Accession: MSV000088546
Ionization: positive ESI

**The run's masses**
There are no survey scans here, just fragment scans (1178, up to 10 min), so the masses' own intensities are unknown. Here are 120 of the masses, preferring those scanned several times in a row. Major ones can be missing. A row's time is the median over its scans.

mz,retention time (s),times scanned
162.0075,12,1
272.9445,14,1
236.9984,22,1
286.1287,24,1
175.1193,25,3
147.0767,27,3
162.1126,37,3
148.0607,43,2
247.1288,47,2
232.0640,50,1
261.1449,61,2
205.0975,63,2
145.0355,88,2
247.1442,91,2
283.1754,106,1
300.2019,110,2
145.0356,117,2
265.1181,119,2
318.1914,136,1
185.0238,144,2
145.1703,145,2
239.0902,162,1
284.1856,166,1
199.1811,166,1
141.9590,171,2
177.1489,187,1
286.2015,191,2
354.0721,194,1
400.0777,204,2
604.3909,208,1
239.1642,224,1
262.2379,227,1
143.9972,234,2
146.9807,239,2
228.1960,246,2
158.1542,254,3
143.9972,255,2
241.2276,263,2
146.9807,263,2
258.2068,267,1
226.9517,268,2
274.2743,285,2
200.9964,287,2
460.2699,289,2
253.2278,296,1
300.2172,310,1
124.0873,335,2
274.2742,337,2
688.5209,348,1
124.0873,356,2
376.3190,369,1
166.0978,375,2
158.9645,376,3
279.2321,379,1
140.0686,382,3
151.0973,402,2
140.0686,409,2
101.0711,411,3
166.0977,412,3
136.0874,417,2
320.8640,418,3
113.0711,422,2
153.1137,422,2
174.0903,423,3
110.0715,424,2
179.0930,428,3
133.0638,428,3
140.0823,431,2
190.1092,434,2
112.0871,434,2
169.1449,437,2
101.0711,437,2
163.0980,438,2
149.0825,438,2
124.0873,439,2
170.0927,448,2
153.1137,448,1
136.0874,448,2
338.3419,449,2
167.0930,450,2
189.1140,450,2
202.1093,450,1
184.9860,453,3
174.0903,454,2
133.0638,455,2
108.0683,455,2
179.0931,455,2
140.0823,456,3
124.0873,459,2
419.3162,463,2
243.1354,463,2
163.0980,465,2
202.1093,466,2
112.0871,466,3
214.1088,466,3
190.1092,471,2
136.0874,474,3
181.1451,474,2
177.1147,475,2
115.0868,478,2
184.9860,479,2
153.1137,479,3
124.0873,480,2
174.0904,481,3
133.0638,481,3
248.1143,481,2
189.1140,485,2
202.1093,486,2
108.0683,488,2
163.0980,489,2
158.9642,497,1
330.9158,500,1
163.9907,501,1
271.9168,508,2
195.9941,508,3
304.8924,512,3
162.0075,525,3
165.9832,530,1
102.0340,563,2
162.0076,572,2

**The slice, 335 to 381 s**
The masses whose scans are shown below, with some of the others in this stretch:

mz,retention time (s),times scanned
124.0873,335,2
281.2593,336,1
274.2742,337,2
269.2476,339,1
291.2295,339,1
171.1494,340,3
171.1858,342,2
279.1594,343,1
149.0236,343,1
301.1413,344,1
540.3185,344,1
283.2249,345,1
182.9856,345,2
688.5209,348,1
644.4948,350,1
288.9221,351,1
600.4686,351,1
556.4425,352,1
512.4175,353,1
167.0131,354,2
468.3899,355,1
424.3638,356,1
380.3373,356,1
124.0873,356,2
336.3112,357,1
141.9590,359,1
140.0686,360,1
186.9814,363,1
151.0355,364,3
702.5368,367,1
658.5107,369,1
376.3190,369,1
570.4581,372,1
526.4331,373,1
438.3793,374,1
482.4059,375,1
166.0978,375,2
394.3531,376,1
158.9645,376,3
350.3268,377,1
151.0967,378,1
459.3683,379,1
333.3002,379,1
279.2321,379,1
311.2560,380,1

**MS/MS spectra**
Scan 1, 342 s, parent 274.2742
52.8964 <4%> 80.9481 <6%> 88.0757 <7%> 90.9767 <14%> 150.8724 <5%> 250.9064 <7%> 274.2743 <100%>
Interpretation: Best ion formula, uncertain: C16H36NO2+.

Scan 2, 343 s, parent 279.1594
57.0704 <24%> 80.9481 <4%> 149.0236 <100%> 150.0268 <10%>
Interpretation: Ranked ion formulas (unconfirmed): C16H23O4+ 0.75. Top candidate: [M+H]+ of C16H22O4. Assuming C16H23O4+: peaks explained: 149.0236 C8H5O3+, 57.0704 C4H9+. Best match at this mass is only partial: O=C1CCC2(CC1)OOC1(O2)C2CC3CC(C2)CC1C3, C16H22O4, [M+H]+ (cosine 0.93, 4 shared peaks).

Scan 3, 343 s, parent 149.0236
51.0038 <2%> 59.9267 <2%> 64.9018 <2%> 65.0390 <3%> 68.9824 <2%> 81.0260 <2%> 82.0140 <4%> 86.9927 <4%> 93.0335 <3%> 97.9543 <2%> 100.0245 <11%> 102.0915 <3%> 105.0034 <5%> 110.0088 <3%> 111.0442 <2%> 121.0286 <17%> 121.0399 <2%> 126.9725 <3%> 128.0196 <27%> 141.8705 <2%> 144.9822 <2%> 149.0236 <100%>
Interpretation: The ion is C8H5O3+. May be an in-source fragment.

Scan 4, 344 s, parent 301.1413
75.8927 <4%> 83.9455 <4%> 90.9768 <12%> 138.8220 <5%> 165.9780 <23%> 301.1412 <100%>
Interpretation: Best ion formula, uncertain: C16H22NaO4+. This scan alone may not settle the call.

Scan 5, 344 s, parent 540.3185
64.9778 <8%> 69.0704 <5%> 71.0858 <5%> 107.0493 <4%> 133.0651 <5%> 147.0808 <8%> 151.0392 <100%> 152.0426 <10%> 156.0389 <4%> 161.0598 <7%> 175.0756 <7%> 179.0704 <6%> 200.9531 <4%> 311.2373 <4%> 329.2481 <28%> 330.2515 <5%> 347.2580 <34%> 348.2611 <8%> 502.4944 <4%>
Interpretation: Likely formula C28H42O9 ([M+NH4]+, ion C28H46NO9+). Likely class: Organooxygen compounds. This scan alone may not settle the call.
Fragment ions:
  347.2580 C22H35O3+
  329.2481 C22H33O2+
  311.2373 C22H31O+
  179.0704 C10H11O3+
  175.0756 C11H11O2+
  161.0598 C10H9O2+
  151.0392 C8H7O3+
  147.0808 C10H11O+
  133.0651 C9H9O+
  107.0493 C7H7O+
  71.0858 C5H11+
  69.0704 C5H9+

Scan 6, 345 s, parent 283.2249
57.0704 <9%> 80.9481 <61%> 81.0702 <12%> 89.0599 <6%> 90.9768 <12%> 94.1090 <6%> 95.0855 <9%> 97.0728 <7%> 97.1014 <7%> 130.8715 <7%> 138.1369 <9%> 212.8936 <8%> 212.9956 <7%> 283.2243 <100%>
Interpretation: Likely inorganic or metal-containing ion. This scan alone may not settle the call.

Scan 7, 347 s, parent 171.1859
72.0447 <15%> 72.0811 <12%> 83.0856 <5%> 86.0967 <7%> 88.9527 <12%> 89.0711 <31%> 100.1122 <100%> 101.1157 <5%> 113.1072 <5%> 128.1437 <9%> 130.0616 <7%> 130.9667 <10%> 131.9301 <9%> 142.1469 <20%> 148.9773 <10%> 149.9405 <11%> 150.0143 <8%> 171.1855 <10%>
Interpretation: Likely formula C10H22N2 ([M+H]+, ion C10H23N2+).
Fragment ions:
  171.1855 C10H23N2+ (precursor)
  128.1437 C8H18N+ (loss of C2H5N)
  113.1072 C6H13N2+ (loss of C4H10)
  100.1122 C6H14N+ (loss of C4H9N)
  86.0967 C5H12N+ (loss of C5H11N)
  83.0856 C6H11+ (loss of C4H12N2)
  72.0811 C4H10N+ (loss of C6H13N)

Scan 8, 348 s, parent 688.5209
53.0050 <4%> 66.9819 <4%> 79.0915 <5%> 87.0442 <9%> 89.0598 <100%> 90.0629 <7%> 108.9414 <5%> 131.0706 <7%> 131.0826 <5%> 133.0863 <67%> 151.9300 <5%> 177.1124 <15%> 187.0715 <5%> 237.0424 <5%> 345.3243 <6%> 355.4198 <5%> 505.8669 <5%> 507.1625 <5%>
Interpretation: Likely formula C34H70O12 ([M+NH4]+, ion C34H74NO12+). Likely class: Organooxygen compounds.
Possible structures for C34H70O12 [M+NH4]+ (probability):
  CCCCCCCCCCCCOCCOCCOCCOCCOCCOCCOCCOCCOCCOCCOCCO (36%)
  CCCCCCCCCCC(C)OCCOCCOCCOCCOCCOCCOCCOCCOCCOCCOCCO (in silico) (4%)
  none of these (60%)
Fragment ions:
  177.1124 C8H17O4+
  133.0863 C6H13O3+
  131.0706 C6H11O3+
  89.0598 C4H9O2+
  87.0442 C4H7O2+

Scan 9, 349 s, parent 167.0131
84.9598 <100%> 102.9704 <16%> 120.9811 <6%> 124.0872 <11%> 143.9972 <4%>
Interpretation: Reads as calcium adduct ion (CaC5H7N2O2+).

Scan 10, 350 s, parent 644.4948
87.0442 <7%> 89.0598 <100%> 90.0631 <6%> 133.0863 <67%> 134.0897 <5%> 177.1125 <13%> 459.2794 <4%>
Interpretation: Likely formula C32H66O11 ([M+NH4]+, ion C32H70NO11+). Likely class: Organooxygen compounds.
Possible structures for C32H66O11 [M+NH4]+ (probability):
  CCCCCCCCCCCCOCCOCCOCCOCCOCCOCCOCCOCCOCCOCCO (37%)
  CC(C)CC(C)CC(CC(C)C)OCCOCCOCCOCCOCCOCCOCCOCCOCCOCCO (6%)
  CCCCCCCCCCC(C)OCCOCCOCCOCCOCCOCCOCCOCCOCCOCCO (in silico) (4%)
  none of these (53%)
Fragment ions:
  177.1125 C8H17O4+
  133.0863 C6H13O3+
  89.0598 C4H9O2+
  87.0442 C4H7O2+

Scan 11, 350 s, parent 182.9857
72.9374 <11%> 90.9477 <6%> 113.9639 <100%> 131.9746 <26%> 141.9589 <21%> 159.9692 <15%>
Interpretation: Likely inorganic or metal-containing ion.

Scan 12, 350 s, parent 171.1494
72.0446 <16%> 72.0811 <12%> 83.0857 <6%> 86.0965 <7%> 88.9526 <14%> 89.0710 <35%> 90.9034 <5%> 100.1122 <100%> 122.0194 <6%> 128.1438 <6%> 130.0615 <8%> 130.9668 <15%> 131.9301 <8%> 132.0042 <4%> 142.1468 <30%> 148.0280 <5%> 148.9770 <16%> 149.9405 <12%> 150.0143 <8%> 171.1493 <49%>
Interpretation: Likely formula C9H18N2O ([M+H]+, ion C9H19N2O+).
Fragment ions:
  171.1493 C9H19N2O+ (precursor)
  128.1438 C8H18N+ (loss of HNCO)
  100.1122 C6H14N+ (loss of C3H5NO)
  89.0710 C3H9N2O+ (loss of C6H10)
  86.0965 C5H12N+ (loss of C4H7NO)
  83.0857 C6H11+ (loss of C3H8N2O)
  72.0811 C4H10N+ (loss of C5H9NO)
  72.0446 C3H6NO+ (loss of C6H13N)

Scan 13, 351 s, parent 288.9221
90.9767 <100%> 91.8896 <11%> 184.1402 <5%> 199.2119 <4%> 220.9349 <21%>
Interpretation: Likely inorganic or metal-containing ion.

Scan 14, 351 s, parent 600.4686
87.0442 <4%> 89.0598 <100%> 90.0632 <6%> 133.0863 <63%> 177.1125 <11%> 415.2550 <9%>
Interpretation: Likely Polidocanol, CCCCCCCCCCCCOCCOCCOCCOCCOCCOCCOCCOCCOCCO or a close isomer (C30H62O10, [M+NH4]+). Likely class: Organooxygen compounds.
Fragment ions:
  415.2550 C18H39O10+
  177.1125 C8H17O4+
  133.0863 C6H13O3+
  89.0598 C4H9O2+
  87.0442 C4H7O2+

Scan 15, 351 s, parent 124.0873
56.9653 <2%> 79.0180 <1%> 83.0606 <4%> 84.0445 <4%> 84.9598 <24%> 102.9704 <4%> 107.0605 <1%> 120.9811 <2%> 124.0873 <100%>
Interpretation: Best ion formula, uncertain: C6H10N3+. This spectrum alone may not be enough to confirm it.

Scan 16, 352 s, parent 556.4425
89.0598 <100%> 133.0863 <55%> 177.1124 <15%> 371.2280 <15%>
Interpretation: Likely Octaethylene glycol monododecyl ether, CCCCCCCCCCCCOCCOCCOCCOCCOCCOCCOCCOCCO or a close isomer (C28H58O9, [M+NH4]+). Likely class: Organooxygen compounds.
Fragment ions:
  371.2280 C16H35O9+
  177.1124 C8H17O4+
  133.0863 C6H13O3+
  89.0598 C4H9O2+

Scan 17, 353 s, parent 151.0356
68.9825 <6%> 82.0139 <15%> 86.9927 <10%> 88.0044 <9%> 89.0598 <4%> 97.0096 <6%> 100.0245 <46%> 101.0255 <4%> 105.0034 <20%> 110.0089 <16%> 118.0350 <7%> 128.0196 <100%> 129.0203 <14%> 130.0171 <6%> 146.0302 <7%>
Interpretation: Reads as magnesium adduct ion (MgC5H7N2O2+).

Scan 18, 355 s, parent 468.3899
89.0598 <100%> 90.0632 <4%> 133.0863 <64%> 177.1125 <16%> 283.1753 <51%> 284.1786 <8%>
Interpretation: Likely formula C24H50O7 ([M+NH4]+, ion C24H54NO7+). Likely class: Organooxygen compounds.
Possible structures for C24H50O7 [M+NH4]+ (probability):
  Hexaethylene glycol monododecyl ether, CCCCCCCCCCCCOCCOCCOCCOCCOCCOCCO (38%)
  CCCCCCCCCCC(C)OCCOCCOCCOCCOCCOCCO (in silico) (5%)
  none of these (57%)
Fragment ions:
  283.1753 C12H27O7+

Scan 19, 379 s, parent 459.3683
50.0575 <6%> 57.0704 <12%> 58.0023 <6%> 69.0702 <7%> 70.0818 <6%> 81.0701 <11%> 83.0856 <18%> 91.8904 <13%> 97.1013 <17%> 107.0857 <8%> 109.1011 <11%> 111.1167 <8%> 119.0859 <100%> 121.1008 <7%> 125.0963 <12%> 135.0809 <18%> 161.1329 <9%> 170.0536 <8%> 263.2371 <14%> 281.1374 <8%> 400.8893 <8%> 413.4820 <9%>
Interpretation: Ranked ion formulas (unconfirmed): C26H51O6+ 0.58. Top candidate: [M+H]+ of C26H50O6. Assuming C26H51O6+: fragment formulas: 161.1329 C12H17+, 135.0809 C9H11O+, 125.0963 C8H13O+, 121.1008 C9H13+, 119.0859 C9H11+, 111.1167 C8H15+, 109.1011 C8H13+, 107.0857 C8H11+, 97.1013 C7H13+, 83.0856 C6H11+, 81.0701 C6H9+, 69.0702 C5H9+, 57.0704 C4H9+.

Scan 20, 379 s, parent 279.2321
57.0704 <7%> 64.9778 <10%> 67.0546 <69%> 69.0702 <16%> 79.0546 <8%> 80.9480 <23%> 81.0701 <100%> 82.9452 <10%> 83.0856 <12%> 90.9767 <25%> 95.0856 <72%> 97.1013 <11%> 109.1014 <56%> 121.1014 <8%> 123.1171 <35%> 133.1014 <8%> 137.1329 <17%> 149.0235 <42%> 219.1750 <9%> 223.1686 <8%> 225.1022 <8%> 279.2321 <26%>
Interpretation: A weak lead: FA 18:2;O, C18H32O3, [M+H-H2O]+.
Fragment ions:
  279.2321 C18H31O2+ (precursor)
  219.1750 C15H23O+ (loss of C3H8O)
  137.1329 C10H17+
  133.1014 C10H13+
  123.1171 C9H15+
  121.1014 C9H13+
  109.1014 C8H13+
  97.1013 C7H13+
  95.0856 C7H11+
  83.0856 C6H11+
  81.0701 C6H9+
  79.0546 C6H7+
  69.0702 C5H9+
  67.0546 C5H7+
  57.0704 C4H9+

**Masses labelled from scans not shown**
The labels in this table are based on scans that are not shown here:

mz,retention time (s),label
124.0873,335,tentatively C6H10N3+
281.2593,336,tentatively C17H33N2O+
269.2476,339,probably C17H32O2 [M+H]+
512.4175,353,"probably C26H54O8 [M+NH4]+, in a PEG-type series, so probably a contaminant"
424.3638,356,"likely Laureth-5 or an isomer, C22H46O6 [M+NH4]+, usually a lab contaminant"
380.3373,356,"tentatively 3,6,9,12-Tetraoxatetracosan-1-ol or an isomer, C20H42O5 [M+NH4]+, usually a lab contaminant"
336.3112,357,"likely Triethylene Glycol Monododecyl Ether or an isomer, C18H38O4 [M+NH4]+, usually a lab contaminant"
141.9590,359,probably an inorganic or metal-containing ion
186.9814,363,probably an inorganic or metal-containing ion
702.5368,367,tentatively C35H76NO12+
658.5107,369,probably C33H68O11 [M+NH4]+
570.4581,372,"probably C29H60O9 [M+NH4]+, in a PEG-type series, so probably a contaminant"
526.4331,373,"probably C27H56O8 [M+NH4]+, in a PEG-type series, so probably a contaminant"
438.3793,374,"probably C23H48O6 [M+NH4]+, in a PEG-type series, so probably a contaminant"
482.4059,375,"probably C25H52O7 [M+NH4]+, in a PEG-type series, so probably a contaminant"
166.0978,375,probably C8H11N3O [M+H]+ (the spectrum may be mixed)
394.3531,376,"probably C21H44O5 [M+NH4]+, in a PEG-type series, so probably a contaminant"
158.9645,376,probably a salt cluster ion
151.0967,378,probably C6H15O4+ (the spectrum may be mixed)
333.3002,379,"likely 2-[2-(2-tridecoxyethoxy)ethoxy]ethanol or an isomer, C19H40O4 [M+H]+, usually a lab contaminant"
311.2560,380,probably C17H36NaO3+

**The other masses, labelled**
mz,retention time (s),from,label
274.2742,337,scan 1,tentatively C16H36NO2+
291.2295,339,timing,probably [M+Na]+ of the molecule that gives 269.2476 (C17H32O2)
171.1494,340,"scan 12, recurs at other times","probably C9H18N2O [M+H]+ (perhaps background, or a peak's tail)"
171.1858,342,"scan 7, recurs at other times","probably C10H22N2 [M+H]+ (perhaps background, or a peak's tail)"
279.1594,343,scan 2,unknown
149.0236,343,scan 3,probably C8H5O3+
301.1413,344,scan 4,tentatively C16H22NaO4+
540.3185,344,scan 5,probably C28H42O9 [M+NH4]+
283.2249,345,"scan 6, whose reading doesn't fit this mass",unknown
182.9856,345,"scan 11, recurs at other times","probably an inorganic or metal-containing ion (perhaps background, or a peak's tail)"
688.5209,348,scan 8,"probably C34H70O12 [M+NH4]+, in a PEG-type series, so probably a contaminant"
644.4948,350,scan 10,"probably C32H66O11 [M+NH4]+, in a PEG-type series, so probably a contaminant"
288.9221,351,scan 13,probably an inorganic or metal-containing ion
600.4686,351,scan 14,"likely Polidocanol or an isomer, C30H62O10 [M+NH4]+, usually a lab contaminant"
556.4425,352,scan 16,"likely Octaethylene glycol monododecyl ether or an isomer, C28H58O9 [M+NH4]+, usually a lab contaminant"
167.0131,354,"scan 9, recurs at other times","probably a calcium adduct ion (perhaps background, or a peak's tail)"
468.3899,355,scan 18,"probably C24H50O7 [M+NH4]+, in a PEG-type series, so probably a contaminant"
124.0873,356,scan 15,tentatively C6H10N3+
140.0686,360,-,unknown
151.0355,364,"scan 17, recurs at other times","probably a magnesium adduct ion (perhaps background, or a peak's tail)"
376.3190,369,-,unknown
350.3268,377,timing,"probably [M+NH4]+ of the molecule that gives 333.3002 (likely 2-[2-(2-tridecoxyethoxy)ethoxy]ethanol or an isomer), usually a lab contaminant"
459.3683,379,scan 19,unknown
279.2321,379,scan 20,"tentatively FA 18:2;O, C18H32O3 [M+H-H2O]+"

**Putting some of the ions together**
- At 339 s, 2 masses probably come from one molecule, C17H32O2: 269.2476 [M+H]+ and 291.2295 [M+Na]+.
- At 379 s, 2 masses probably come from one molecule, likely 2-[2-(2-tridecoxyethoxy)ethoxy]ethanol or an isomer (C19H40O4), usually a lab contaminant: 333.3002 [M+H]+ and 350.3268 [M+NH4]+.